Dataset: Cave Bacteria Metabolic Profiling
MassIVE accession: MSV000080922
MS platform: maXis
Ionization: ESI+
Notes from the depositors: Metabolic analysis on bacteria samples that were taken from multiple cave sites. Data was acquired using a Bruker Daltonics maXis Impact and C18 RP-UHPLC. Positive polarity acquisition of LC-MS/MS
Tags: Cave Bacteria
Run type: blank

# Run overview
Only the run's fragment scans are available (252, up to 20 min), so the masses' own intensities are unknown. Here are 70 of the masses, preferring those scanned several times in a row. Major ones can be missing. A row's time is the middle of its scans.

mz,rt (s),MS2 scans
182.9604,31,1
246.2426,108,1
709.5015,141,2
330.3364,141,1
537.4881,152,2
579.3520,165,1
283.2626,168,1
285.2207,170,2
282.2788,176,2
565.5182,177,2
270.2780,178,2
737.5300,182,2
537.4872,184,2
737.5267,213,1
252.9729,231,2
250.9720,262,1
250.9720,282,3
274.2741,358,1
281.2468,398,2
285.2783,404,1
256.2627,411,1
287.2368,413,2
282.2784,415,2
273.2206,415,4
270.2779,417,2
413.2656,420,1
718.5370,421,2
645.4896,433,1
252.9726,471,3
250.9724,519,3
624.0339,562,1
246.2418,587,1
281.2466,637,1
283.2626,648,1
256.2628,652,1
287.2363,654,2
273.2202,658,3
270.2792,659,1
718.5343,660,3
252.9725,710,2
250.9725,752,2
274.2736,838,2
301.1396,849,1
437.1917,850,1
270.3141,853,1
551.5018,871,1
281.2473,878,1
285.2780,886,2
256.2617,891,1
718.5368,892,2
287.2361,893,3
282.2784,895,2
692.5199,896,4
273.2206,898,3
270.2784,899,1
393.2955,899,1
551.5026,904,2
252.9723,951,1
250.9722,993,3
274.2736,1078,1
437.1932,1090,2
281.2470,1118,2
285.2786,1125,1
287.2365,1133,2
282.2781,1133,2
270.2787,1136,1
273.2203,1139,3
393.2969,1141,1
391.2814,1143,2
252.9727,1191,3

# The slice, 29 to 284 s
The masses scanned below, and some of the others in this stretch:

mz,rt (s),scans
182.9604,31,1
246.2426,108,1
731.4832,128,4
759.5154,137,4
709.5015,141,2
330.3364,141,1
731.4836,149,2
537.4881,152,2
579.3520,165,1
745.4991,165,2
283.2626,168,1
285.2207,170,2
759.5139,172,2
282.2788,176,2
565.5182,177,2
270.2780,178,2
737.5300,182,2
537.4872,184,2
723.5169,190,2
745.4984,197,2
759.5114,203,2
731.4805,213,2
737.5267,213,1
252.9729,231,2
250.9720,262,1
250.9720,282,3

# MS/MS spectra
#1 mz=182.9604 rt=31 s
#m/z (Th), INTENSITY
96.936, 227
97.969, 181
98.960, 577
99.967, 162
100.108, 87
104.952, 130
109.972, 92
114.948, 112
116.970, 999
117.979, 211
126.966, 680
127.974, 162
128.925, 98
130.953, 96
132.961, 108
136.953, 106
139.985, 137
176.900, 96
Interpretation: Reads as inorganic or metal-containing ion. (p = 0.80)

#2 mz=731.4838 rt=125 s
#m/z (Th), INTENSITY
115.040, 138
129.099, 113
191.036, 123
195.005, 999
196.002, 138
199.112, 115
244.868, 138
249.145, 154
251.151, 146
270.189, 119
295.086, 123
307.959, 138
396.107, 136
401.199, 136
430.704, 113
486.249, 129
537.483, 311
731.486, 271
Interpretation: Best ion formula, uncertain: C37H73NaO10P+.
Peaks:
  115.040 C5H7O3+
  191.036 C10H7O4+
  249.145 C13H22NaO3+
  731.486 C37H73NaO10P+ precursor

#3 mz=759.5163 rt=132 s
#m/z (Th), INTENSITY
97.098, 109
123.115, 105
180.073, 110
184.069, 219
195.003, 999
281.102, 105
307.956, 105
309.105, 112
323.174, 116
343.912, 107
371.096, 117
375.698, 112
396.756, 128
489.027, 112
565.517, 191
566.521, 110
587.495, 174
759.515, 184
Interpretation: Ion C39H77NaO10P+, likely [M+Na]+ of C39H77O10P; structure open. (p = 0.74). Class: Glycerophospholipids.
Peaks:
  195.003 C3H9NaO6P+
  759.515 C39H77NaO10P+ precursor

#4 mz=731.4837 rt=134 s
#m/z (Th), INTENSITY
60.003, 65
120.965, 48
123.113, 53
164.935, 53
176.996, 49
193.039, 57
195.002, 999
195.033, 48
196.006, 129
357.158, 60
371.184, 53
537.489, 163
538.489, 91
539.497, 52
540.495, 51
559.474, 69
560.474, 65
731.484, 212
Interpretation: Best ion formula, uncertain: C37H73NaO10P+.
Peaks:
  195.002 C3H9NaO6P+
  731.484 C37H73NaO10P+ precursor

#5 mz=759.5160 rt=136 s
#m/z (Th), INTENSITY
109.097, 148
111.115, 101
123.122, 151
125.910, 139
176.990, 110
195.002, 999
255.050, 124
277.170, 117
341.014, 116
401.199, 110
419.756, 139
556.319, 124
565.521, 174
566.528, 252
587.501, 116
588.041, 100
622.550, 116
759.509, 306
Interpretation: Best ion formula, uncertain: C39H77NaO10P+.
Peaks:
  111.115 C8H15+
  195.002 C3H9NaO6P+
  759.509 C39H77NaO10P+ precursor

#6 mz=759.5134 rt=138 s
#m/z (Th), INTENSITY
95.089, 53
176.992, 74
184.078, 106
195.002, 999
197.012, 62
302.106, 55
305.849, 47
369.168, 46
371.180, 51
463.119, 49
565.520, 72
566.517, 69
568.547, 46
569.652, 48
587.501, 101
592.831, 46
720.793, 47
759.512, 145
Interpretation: Best ion formula, uncertain: C39H77NaO10P+.
Peaks:
  176.992 C3H7NaO5P+
  195.002 C3H9NaO6P+
  759.512 C39H77NaO10P+ precursor

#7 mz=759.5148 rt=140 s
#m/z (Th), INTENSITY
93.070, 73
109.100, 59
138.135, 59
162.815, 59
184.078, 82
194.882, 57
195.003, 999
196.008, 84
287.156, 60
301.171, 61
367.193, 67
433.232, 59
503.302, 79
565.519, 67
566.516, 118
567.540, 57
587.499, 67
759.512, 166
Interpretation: Best ion formula, uncertain: C39H77NaO10P+.
Peaks:
  93.070 C7H9+
  195.003 C3H9NaO6P+
  503.302 C22H48O10P+
  567.540 C36H71O4+ (loss of C3H6NaO6P)
  759.512 C39H77NaO10P+ precursor

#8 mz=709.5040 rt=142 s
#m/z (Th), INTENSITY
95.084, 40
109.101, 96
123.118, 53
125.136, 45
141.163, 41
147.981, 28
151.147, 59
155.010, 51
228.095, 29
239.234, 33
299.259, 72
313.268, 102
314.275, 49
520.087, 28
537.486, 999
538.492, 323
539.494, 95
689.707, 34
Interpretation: Ion C37H74O10P+, likely [M+H]+ of C37H73O10P; structure open. (p = 0.74). Class: Glycerophospholipids.
Peaks:
  95.084 C7H11+
  109.101 C8H13+
  123.118 C9H15+
  141.163 C10H21+
  151.147 C11H19+
  155.010 C3H8O5P+
  299.259 C18H35O3+

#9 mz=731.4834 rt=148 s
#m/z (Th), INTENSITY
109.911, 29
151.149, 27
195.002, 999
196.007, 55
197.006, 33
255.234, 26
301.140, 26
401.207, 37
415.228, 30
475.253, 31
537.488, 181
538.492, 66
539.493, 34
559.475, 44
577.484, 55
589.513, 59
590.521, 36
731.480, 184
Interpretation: Best ion formula, uncertain: C37H73NaO10P+.
Peaks:
  195.002 C3H9NaO6P+
  731.480 C37H73NaO10P+ precursor

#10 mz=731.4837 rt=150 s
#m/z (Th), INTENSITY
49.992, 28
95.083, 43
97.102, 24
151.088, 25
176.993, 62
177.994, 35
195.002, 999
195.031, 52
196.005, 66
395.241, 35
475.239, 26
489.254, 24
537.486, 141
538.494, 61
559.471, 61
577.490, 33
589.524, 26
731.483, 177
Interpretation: Ion C37H73NaO10P+, likely [M+Na]+ of C37H73O10P; structure open. (p = 0.90). Class: Glycerophospholipids.
Peaks:
  195.002 C3H9NaO6P+
  195.031 C9H7O5+
  731.483 C37H73NaO10P+ precursor

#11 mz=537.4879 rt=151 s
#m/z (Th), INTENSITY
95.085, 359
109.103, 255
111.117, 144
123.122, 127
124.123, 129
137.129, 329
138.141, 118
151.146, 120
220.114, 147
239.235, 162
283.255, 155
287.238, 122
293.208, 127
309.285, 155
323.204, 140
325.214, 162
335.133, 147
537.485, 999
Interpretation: Best ion formula, uncertain: C34H65O4+.

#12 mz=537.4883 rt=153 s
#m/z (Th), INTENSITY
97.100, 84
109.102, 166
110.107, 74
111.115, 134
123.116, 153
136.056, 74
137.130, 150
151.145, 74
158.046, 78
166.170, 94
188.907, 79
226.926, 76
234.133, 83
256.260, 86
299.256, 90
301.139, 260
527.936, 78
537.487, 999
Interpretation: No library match. No formula scored well. Small ions: 111.115 C8H15+, 97.100 C7H13+.

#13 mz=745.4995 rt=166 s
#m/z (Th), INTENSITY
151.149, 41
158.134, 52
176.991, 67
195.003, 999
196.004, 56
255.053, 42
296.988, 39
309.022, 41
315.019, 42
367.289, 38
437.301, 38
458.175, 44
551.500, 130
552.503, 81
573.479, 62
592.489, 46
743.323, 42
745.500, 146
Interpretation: Best ion formula, uncertain: C38H75NaO10P+.
Peaks:
  151.149 C11H19+
  745.500 C38H75NaO10P+ precursor

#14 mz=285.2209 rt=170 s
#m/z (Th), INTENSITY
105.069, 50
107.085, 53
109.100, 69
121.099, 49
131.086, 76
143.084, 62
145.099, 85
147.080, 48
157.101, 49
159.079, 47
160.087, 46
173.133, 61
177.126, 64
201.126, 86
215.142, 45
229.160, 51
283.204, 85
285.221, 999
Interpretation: Best ion formula, uncertain: C20H29O+. (p = 0.66).
Peaks:
  105.069 C8H9+ (loss of C12H20O)
  107.085 C8H11+ (loss of C12H18O)
  109.100 C8H13+ (loss of C12H16O)
  121.099 C9H13+ (loss of C11H16O)
  131.086 C10H11+ (loss of C10H18O)
  143.084 C11H11+ (loss of C9H18O)
  147.080 C10H11O+ (loss of C10H18)
  157.101 C12H13+ (loss of C8H16O)
  159.079 C11H11O+ (loss of C9H18)
  173.133 C13H17+ (loss of C7H12O)
  177.126 C12H17O+ (loss of C8H12)
  201.126 C14H17O+ (loss of C6H12)
  215.142 C15H19O+ (loss of C5H10)
  229.160 C16H21O+ (loss of C4H8)
  285.221 C20H29O+ precursor

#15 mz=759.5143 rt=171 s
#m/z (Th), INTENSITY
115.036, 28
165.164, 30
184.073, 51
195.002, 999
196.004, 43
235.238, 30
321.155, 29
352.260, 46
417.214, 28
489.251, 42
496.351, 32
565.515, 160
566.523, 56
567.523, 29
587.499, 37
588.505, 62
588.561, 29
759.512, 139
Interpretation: Ion C39H77NaO10P+, likely [M+Na]+ of C39H77O10P; structure open. (p = 0.74) Class: Glycerophospholipids.

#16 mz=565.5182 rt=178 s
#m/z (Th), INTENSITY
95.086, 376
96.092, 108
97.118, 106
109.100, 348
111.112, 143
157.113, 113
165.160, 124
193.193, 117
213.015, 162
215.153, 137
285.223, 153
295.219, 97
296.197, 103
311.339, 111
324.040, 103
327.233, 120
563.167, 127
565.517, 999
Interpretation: Best ion formula, uncertain: C36H69O4+.

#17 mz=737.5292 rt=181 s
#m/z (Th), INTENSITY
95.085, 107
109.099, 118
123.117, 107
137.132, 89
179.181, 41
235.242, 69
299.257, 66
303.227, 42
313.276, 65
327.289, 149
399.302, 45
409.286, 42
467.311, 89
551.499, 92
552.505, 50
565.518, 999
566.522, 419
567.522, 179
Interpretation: Ion C39H78O10P+, likely [M+H]+ of C39H77O10P; structure open. (p = 0.79). Class: Glycerophospholipids.
Peaks:
  95.085 C7H11+
  123.117 C9H15+
  137.132 C10H17+
  179.181 C13H23+
  235.242 C17H31+
  299.257 C18H35O3+
  313.276 C19H37O3+
  327.289 C20H39O3+
  467.311 C23H48O7P+
  565.518 C36H69O4+ (loss of C3H9O6P)

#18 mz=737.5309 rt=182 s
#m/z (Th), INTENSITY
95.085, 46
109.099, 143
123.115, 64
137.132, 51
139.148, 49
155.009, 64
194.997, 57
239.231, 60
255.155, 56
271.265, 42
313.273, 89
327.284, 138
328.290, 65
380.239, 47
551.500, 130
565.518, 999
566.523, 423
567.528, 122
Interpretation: Ion C39H78O10P+, likely [M+H]+ of C39H77O10P; structure open. (p = 0.94). Class: Glycerophospholipids.
Peaks:
  95.085 C7H11+
  123.115 C9H15+
  137.132 C10H17+
  139.148 C10H19+
  155.009 C3H8O5P+
  271.265 C17H35O2+
  313.273 C19H37O3+
  565.518 C36H69O4+ (loss of C3H9O6P)

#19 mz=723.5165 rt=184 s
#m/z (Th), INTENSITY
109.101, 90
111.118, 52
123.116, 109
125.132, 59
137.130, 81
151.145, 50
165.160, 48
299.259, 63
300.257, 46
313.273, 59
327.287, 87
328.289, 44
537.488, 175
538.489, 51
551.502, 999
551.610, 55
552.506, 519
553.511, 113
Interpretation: Ion C38H76O10P+, likely [M+H]+ of C38H75O10P; structure open. (p = 0.90). Class: Glycerophospholipids.
Peaks:
  109.101 C8H13+
  111.118 C8H15+
  123.116 C9H15+
  125.132 C9H17+
  299.259 C18H35O3+
  313.273 C19H37O3+
  327.287 C20H39O3+
  537.488 C34H65O4+ (loss of C4H11O6P)

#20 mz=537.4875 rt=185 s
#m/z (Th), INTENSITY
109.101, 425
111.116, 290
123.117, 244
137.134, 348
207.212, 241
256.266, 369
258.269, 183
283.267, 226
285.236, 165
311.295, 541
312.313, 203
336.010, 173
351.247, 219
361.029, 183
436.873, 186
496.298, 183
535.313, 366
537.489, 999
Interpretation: Best ion formula, uncertain: C34H65O4+. Some main peaks are unassigned, so the spectrum may be mixed.

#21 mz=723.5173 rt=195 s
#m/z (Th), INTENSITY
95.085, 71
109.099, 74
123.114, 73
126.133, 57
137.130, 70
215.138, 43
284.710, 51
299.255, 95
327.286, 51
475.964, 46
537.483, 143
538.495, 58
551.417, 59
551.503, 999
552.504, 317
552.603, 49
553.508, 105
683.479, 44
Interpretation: Ion C38H76O10P+, likely [M+H]+ of C38H75O10P; structure open. (p = 0.90). Class: Glycerophospholipids.
Peaks:
  95.085 C7H11+
  299.255 C18H35O3+
  327.286 C20H39O3+
  551.503 C35H67O4+ (loss of C3H9O6P)
  683.479 C35H72O10P+ (loss of C3H4)

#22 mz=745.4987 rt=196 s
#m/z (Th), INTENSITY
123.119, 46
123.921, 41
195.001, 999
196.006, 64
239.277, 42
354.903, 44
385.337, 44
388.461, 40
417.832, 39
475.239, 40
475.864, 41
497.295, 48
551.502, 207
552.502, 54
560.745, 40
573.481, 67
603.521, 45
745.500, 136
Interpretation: Best ion formula, uncertain: C38H75NaO10P+.
Peaks:
  497.295 C25H47NaO6P+
  745.500 C38H75NaO10P+ precursor

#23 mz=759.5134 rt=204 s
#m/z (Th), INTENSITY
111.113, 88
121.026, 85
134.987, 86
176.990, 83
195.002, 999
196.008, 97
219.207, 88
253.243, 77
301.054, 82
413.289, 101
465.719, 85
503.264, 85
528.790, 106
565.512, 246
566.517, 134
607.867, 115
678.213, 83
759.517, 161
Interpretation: Best ion formula, uncertain: C39H77NaO10P+. (p = 0.63).
Peaks:
  121.026 C5H6NaO2+
  195.002 C3H9NaO6P+
  759.517 C39H77NaO10P+ precursor

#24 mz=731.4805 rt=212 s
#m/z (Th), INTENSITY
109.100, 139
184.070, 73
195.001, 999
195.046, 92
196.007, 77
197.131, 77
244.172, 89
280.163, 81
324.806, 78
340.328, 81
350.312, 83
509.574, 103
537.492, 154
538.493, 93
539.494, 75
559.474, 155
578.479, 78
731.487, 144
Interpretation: Best ion formula, uncertain: C37H73NaO10P+.
Peaks:
  195.046 C13H7O2+
  731.487 C37H73NaO10P+ precursor

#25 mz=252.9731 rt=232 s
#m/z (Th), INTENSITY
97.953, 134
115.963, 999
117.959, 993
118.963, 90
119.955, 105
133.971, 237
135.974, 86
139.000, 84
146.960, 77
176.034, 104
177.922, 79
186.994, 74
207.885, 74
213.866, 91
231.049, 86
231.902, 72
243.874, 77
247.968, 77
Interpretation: Reads as inorganic or metal-containing ion. This scan alone may not settle the call. (p = 0.73)

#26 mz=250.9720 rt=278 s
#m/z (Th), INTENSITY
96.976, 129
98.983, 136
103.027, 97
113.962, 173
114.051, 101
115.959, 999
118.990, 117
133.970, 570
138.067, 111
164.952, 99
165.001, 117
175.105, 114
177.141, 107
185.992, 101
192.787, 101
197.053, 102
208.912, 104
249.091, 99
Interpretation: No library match. Tentative formulas, best first: C3H9O9P2+ 0.14.

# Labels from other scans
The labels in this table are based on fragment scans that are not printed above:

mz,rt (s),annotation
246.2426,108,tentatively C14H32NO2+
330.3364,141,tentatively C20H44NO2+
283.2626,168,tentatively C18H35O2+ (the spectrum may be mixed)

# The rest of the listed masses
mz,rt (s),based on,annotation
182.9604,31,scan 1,probably an inorganic or metal-containing ion
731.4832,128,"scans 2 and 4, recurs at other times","tentatively C37H73NaO10P+ (perhaps background, or a peak's tail)"
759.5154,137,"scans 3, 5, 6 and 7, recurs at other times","probably C39H77O10P [M+Na]+ (perhaps background, or a peak's tail)"
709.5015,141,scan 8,probably C37H73O10P [M+H]+
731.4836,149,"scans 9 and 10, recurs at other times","probably C37H73O10P [M+Na]+ (perhaps background, or a peak's tail)"
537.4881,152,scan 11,tentatively C34H65O4+
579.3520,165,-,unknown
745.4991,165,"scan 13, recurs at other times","tentatively C38H75NaO10P+ (perhaps background, or a peak's tail)"
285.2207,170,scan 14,tentatively C20H29O+
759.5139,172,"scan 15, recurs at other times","probably C39H77O10P [M+Na]+ (perhaps background, or a peak's tail)"
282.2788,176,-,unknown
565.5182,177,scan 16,tentatively C36H69O4+
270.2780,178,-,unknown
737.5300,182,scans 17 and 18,probably C39H77O10P [M+H]+
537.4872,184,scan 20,tentatively C34H65O4+ (the spectrum may be mixed)
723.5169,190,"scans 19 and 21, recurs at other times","probably C38H75O10P [M+H]+ (perhaps background, or a peak's tail)"
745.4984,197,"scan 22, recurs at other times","tentatively C38H75NaO10P+ (perhaps background, or a peak's tail)"
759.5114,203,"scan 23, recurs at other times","tentatively C39H77NaO10P+ (perhaps background, or a peak's tail)"
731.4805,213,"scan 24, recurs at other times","tentatively C37H73NaO10P+ (perhaps background, or a peak's tail)"
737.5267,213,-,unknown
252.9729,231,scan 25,probably an inorganic or metal-containing ion
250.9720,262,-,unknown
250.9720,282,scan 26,unknown